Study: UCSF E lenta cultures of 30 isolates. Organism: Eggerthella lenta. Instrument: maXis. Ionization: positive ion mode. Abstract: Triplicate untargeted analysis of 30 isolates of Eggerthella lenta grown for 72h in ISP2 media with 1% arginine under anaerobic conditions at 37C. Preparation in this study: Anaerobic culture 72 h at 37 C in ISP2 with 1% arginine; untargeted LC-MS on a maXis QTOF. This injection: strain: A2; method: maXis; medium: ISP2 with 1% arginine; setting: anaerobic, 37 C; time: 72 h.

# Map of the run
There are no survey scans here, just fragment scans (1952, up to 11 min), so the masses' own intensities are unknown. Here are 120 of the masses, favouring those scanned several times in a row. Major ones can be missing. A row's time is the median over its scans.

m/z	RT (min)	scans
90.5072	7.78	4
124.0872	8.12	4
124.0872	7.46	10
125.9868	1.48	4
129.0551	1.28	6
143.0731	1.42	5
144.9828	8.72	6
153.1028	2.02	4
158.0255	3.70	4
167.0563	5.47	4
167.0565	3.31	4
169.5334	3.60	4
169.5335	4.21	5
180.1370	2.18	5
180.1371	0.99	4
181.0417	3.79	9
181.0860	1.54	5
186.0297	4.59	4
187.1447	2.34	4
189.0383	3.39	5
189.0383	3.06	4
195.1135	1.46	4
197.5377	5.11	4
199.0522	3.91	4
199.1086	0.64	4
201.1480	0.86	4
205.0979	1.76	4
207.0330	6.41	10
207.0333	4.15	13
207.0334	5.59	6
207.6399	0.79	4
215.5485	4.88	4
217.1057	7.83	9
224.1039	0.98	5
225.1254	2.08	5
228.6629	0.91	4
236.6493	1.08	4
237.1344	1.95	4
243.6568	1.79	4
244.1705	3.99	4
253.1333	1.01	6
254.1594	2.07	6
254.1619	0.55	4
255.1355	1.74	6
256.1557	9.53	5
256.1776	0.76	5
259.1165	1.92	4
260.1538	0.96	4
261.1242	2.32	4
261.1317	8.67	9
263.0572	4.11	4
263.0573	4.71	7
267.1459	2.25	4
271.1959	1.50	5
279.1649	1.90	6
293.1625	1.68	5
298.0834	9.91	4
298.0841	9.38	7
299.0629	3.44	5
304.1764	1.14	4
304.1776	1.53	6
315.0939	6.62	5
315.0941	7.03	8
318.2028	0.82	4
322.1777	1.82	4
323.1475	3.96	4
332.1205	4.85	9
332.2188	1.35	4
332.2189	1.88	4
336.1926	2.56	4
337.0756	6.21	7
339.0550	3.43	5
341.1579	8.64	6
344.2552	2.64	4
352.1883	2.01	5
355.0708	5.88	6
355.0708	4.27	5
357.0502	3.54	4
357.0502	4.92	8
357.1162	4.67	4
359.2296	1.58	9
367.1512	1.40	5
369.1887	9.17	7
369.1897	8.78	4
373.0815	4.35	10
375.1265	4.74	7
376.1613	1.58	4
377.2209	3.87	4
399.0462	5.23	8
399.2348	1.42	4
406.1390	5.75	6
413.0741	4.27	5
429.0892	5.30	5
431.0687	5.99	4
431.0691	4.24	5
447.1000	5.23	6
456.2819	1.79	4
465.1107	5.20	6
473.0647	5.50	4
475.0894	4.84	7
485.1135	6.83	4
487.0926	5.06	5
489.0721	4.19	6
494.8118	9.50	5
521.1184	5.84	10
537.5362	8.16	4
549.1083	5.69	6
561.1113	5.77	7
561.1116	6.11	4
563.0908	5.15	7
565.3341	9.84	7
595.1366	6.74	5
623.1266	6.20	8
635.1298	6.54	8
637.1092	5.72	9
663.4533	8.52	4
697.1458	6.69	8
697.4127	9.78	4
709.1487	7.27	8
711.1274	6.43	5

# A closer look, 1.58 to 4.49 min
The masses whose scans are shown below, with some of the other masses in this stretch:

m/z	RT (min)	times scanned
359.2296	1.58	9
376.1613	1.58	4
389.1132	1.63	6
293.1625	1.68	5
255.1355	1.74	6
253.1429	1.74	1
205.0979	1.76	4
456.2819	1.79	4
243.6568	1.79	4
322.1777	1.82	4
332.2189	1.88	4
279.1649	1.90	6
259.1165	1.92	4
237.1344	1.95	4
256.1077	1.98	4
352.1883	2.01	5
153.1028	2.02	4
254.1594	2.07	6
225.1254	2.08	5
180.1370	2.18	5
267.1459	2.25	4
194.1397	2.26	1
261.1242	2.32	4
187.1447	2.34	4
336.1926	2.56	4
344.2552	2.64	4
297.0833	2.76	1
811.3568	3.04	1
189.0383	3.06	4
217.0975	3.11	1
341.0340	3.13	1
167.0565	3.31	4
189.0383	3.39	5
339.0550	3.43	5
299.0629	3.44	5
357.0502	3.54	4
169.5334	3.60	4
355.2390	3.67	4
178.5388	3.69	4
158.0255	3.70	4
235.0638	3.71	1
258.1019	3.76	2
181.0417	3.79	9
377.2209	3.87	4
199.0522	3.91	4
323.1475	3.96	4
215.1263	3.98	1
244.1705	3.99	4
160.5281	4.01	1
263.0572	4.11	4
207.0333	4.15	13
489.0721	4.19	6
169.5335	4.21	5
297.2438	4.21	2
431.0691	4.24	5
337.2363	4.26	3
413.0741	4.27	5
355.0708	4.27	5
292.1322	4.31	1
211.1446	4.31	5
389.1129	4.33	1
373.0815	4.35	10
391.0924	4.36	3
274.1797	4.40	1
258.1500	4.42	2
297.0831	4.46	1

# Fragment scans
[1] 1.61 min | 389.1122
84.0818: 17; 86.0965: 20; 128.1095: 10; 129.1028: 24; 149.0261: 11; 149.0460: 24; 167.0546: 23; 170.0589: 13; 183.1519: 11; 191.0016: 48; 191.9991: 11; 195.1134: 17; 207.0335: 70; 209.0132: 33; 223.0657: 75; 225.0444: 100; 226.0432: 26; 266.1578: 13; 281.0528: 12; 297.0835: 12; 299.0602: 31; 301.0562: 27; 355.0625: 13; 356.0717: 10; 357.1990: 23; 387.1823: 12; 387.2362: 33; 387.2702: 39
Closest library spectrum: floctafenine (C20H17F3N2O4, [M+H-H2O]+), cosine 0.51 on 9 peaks; too weak to name it. Low-mass fragments fit 129.1028 C6H13N2O+, 86.0965 C5H12N+, 84.0818 C5H10N+. Possible markers: 86.0965 (leucine or isoleucine immonium), 84.0818 (lysine or pipecolate immonium).

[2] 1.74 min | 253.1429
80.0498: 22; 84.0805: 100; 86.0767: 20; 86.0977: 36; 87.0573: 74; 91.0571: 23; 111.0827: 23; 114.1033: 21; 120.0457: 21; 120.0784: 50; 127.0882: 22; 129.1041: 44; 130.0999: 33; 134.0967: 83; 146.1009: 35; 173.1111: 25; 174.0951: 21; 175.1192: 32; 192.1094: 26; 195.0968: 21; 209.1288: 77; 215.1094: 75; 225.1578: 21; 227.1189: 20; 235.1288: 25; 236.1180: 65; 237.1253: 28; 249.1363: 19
Low-mass fragments fit 134.0967 C9H12N+, 84.0805 C5H10N+, 80.0498 C5H6N+. Possible markers: 84.0805 (lysine or pipecolate immonium).

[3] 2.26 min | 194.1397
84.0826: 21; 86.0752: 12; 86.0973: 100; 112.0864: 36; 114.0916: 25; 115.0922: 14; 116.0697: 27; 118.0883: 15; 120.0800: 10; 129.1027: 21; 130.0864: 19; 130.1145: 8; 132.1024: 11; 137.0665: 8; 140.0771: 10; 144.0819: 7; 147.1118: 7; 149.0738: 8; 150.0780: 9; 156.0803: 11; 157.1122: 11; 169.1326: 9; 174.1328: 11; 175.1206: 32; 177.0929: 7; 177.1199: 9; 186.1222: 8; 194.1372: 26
Ion formula probably C8H20NO4+. This scan alone may not settle the call.
Assigned peaks:
194.1372 C8H20NO4+ (precursor)
132.1024 C6H14NO2+ (loss of C2H6O2)
130.0864 C6H12NO2+
114.0916 C6H12NO+
86.0973 C5H12N+ (loss of C3H8O4)

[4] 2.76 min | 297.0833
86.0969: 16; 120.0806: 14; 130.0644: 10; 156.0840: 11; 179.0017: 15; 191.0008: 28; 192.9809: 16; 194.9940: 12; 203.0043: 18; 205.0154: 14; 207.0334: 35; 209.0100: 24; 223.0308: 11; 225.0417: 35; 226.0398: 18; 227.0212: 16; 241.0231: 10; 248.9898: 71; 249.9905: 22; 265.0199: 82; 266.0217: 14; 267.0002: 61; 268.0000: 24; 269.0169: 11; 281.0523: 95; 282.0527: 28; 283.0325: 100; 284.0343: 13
Reads as siloxane background ion. This scan alone may not settle the call.

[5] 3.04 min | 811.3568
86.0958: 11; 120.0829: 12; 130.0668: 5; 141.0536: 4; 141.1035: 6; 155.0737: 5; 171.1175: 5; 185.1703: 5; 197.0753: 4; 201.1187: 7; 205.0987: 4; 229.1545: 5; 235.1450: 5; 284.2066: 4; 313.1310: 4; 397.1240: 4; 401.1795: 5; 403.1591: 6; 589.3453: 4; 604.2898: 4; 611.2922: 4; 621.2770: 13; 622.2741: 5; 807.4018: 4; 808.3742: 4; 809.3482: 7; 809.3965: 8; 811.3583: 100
Low-mass fragments fit 171.1175 C13H15+, 141.1035 C7H13N2O+, 86.0958 C5H12N+. Possible markers: 86.0958 (leucine or isoleucine immonium).

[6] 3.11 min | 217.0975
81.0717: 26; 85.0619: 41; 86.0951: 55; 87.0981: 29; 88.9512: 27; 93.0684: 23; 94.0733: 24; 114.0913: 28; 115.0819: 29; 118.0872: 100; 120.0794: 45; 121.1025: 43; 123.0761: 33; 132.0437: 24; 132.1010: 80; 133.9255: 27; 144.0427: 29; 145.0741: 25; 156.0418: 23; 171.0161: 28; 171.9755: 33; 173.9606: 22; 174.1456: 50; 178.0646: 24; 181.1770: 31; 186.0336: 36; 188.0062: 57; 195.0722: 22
Unknown.

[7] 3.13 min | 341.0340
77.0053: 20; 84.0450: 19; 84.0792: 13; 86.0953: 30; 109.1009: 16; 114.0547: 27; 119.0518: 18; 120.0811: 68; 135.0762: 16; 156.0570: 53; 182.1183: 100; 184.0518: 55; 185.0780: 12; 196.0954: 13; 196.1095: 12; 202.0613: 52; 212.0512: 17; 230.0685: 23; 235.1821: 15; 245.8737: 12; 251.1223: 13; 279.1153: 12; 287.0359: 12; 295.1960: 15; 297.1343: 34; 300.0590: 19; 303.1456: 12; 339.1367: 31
Low-mass fragments fit 120.0811 C8H10N+, 114.0547 C5H8NO2+, 109.1009 C8H13+, 84.0450 C4H6NO+. Possible markers: 120.0811 (phenylalanine immonium), 84.0450 (glutamate or glutamine fragment).

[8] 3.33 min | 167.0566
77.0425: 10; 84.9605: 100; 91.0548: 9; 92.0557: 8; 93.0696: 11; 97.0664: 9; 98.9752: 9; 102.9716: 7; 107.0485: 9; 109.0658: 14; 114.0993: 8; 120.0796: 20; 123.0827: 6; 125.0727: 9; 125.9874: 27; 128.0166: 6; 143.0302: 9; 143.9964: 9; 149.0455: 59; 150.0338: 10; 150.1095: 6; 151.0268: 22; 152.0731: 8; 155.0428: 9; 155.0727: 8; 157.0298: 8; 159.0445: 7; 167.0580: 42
Precursor loses H2O to 149.0455. Low-mass fragments fit 93.0696 C7H9+, 91.0548 C7H7+.

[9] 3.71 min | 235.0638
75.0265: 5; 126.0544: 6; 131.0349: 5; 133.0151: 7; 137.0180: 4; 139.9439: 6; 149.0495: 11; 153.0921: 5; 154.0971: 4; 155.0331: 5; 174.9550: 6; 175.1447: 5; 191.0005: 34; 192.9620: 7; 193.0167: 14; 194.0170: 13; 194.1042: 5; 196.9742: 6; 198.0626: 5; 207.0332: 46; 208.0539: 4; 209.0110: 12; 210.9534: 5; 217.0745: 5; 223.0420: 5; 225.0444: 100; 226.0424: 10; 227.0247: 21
Precursor loses C2H4 to 207.0332, C3H6 to 193.0167. Low-mass fragments fit 153.0921 C9H13O2+.

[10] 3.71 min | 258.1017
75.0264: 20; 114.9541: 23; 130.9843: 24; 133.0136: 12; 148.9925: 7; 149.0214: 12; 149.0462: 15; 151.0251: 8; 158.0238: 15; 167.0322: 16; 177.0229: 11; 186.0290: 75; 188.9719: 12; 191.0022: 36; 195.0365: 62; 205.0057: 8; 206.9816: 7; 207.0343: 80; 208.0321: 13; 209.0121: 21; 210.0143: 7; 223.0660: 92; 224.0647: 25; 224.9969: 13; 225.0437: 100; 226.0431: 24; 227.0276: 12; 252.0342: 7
Reads as siloxane background ion.

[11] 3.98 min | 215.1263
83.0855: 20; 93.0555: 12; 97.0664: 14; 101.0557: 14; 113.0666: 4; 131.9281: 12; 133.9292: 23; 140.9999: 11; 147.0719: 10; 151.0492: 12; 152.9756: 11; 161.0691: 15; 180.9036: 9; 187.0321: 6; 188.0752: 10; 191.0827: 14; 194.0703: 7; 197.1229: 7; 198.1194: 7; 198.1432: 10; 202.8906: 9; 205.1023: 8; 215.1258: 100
Low-mass fragments fit 93.0555 C3H9O3+, 83.0855 C6H11+.

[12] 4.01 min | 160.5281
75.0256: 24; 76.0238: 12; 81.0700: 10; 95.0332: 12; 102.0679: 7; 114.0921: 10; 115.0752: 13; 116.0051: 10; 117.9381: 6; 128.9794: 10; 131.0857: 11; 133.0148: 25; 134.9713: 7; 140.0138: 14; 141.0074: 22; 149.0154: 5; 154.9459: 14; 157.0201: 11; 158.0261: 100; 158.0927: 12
Unknown.

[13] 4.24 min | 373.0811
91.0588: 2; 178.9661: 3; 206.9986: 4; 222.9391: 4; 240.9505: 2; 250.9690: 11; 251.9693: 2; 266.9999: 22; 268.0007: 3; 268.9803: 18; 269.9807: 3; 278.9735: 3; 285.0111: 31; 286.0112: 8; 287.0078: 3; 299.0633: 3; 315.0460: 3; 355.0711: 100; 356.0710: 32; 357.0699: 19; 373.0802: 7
Reads as siloxane background ion.

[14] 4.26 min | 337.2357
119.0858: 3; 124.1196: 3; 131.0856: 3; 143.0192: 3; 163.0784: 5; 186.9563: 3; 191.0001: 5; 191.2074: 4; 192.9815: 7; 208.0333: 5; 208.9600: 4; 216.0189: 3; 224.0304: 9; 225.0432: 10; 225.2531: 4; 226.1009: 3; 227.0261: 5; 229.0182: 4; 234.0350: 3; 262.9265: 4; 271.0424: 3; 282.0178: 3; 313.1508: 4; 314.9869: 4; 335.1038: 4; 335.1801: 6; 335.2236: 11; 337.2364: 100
The ion is C18H34NaO4+. Another ion of the same compound would help confirm this.

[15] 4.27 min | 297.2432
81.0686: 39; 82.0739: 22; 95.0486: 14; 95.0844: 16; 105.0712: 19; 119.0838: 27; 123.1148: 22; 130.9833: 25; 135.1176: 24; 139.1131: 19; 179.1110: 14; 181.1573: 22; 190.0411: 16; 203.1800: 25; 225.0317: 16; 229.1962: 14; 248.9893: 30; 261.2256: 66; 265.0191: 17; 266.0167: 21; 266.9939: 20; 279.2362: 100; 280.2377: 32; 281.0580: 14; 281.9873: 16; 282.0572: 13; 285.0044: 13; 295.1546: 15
The ion is C18H33O3+. Some main peaks are unassigned, so the spectrum may be mixed.

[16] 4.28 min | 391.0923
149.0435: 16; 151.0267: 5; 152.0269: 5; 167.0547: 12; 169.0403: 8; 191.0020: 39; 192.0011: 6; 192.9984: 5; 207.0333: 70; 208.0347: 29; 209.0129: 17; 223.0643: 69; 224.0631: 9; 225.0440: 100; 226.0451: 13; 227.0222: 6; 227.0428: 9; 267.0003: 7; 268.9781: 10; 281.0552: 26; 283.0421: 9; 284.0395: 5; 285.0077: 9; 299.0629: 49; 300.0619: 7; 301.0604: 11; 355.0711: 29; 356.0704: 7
Reads as siloxane background ion.

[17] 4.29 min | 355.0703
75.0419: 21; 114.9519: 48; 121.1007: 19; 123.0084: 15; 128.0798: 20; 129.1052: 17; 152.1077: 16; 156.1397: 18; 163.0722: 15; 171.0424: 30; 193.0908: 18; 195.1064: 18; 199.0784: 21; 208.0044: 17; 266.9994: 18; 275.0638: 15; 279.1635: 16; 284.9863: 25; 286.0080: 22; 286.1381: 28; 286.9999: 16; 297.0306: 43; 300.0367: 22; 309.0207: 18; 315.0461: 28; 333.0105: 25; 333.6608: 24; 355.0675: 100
Reads as siloxane background ion. This scan alone may not settle the call.

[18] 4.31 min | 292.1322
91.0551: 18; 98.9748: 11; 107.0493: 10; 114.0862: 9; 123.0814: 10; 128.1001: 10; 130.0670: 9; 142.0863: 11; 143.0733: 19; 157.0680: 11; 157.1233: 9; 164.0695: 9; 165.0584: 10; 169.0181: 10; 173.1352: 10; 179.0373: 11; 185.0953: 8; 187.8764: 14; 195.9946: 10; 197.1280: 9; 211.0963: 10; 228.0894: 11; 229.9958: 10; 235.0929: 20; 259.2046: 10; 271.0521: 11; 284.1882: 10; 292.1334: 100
Ion formula probably C19H18NO2+. This scan alone may not settle the call.

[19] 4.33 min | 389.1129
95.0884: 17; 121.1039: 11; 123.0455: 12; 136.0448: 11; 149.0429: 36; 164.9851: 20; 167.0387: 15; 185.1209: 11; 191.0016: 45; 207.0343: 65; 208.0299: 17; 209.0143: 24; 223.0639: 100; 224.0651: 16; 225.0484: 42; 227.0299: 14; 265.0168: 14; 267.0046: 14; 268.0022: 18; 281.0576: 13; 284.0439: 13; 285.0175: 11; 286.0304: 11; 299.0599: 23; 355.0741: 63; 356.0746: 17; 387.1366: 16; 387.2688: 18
Reads as siloxane background ion.

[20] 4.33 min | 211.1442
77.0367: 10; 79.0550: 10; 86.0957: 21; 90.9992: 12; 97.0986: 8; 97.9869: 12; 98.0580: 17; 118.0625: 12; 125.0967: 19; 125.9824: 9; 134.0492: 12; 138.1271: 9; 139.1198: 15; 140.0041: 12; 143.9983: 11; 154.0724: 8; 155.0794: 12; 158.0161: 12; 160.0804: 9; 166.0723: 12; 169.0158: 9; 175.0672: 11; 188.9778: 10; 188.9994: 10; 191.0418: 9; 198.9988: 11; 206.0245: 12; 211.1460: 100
Ion formula probably C11H19N2O2+. Some main peaks are unassigned, so the spectrum may be mixed.

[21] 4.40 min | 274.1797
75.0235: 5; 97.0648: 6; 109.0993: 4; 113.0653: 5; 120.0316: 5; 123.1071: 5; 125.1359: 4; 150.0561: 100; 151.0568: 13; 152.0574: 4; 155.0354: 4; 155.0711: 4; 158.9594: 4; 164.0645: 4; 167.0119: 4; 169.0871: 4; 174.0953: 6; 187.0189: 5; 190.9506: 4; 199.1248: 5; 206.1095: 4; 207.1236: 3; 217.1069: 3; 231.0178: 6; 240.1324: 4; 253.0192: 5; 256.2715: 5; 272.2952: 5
Likely formula C17H23NO2 ([M+H]+, ion C17H24NO2+). This scan alone may not settle the call.
Assigned peaks:
150.0561 C8H8NO2+ (loss of C9H16)
97.0648 C6H9O+ (loss of C11H15NO)

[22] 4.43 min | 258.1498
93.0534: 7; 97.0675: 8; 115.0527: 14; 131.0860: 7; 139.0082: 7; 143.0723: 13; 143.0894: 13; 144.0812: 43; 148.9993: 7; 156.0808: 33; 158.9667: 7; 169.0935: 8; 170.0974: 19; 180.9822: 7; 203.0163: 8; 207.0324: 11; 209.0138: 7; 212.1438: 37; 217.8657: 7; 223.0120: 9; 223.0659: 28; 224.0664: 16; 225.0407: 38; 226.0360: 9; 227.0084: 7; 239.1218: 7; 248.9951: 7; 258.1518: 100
Precursor loses CH2O2 to 212.1438. Low-mass fragments fit 170.0974 C12H12N+, 156.0808 C11H10N+, 144.0812 C10H10N+, 131.0860 C10H11+.

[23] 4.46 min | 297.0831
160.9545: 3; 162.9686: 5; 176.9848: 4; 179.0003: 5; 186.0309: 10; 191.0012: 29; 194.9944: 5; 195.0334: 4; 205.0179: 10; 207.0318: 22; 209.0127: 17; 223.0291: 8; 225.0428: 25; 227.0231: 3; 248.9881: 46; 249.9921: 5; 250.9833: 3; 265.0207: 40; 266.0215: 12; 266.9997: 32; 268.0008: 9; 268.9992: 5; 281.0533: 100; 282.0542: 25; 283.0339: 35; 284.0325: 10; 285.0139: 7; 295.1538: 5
Reads as siloxane background ion. This scan alone may not settle the call.

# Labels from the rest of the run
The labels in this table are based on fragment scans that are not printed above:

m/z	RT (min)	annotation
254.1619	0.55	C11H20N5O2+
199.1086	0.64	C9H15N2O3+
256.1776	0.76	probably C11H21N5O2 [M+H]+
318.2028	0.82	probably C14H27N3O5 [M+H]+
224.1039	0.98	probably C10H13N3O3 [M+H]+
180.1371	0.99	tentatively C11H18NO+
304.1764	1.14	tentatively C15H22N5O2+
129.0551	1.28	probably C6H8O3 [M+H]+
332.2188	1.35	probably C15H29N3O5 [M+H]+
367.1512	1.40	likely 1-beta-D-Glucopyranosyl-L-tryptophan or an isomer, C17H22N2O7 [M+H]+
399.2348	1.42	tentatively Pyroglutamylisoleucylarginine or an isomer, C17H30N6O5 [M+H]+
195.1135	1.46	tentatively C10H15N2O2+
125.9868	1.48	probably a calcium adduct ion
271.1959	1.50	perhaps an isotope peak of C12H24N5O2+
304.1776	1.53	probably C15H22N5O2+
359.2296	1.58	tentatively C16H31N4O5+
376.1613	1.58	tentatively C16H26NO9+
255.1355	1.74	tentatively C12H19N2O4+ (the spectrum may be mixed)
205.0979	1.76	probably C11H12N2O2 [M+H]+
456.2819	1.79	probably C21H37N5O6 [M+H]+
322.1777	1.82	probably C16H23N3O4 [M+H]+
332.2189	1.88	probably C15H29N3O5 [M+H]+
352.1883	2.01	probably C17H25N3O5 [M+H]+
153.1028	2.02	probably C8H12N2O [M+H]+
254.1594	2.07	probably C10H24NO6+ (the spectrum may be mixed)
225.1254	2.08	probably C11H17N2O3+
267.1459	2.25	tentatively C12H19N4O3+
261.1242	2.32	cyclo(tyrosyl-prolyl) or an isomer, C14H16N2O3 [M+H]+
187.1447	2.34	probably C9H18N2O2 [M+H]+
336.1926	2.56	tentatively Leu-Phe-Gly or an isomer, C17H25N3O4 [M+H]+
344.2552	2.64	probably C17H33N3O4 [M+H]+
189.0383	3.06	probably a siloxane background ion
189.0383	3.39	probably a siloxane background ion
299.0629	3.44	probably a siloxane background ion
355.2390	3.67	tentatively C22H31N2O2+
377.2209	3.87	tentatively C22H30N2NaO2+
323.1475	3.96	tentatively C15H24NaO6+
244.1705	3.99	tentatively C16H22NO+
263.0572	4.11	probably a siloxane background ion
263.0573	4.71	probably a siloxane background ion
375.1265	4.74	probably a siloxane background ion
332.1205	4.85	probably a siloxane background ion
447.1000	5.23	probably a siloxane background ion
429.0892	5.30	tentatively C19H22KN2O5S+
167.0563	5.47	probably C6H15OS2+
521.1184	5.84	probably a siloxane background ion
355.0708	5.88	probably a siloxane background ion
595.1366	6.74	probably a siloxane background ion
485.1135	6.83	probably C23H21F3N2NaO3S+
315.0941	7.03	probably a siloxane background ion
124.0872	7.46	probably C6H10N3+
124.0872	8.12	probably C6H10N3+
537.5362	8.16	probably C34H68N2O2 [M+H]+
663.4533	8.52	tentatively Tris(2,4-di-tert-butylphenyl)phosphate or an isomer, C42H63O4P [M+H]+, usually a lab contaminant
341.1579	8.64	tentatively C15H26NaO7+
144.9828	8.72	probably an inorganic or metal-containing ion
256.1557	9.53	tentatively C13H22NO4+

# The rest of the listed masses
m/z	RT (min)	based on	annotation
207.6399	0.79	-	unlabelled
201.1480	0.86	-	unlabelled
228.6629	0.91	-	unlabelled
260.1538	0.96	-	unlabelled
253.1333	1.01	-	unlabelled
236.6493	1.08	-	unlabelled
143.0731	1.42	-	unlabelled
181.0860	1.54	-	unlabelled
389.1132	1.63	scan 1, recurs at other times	unlabelled (perhaps background, or a peak's tail)
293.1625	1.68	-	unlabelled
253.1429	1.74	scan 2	unlabelled
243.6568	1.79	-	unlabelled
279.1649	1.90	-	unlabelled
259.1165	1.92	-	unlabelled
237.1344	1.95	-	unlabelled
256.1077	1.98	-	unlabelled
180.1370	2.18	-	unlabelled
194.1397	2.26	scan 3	tentatively C8H20NO4+
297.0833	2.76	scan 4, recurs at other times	probably a siloxane background ion (perhaps background, or a peak's tail)
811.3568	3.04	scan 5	unlabelled
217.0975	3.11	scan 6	unlabelled
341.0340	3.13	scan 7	unlabelled
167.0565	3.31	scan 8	unlabelled
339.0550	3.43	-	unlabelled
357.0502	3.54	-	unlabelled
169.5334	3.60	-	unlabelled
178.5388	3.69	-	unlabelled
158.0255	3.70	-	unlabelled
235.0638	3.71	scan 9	unlabelled
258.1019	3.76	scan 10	probably a siloxane background ion
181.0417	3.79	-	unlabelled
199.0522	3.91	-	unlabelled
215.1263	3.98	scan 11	unlabelled
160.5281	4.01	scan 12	unlabelled
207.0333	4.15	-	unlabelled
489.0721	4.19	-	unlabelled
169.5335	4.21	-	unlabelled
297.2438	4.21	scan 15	probably C18H33O3+ (the spectrum may be mixed)
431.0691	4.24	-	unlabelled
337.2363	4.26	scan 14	probably C18H34NaO4+
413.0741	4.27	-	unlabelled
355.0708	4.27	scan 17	probably a siloxane background ion
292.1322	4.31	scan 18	tentatively C19H18NO2+
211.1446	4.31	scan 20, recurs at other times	tentatively C11H19N2O2+ (the spectrum may be mixed) (perhaps background, or a peak's tail)
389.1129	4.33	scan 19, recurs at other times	probably a siloxane background ion (perhaps background, or a peak's tail)
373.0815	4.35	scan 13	probably a siloxane background ion
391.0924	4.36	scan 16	probably a siloxane background ion
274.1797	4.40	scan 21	probably C17H23NO2 [M+H]+
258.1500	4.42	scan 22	unlabelled
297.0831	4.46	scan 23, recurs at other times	probably a siloxane background ion (perhaps background, or a peak's tail)
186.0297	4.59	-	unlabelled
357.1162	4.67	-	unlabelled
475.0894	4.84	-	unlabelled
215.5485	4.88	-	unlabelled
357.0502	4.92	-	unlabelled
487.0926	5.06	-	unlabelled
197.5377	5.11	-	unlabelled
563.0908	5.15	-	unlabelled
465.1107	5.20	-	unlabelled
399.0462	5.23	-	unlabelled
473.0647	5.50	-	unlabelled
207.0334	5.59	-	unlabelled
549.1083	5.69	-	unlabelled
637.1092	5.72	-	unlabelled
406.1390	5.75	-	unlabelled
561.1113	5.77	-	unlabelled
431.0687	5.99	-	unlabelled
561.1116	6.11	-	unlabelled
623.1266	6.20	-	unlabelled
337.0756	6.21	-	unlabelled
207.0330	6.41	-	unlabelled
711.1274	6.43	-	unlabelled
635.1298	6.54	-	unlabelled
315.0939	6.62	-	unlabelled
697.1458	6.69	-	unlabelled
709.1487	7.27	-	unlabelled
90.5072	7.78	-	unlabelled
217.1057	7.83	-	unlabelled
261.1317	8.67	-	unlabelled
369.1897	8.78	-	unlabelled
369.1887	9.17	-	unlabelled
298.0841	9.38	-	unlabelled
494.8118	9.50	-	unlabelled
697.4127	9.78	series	probably a PEG-type polymer or detergent, in a series 44.026 Da apart in neutral mass
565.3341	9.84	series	probably a PEG-type polymer or detergent, in a series 44.026 Da apart in neutral mass
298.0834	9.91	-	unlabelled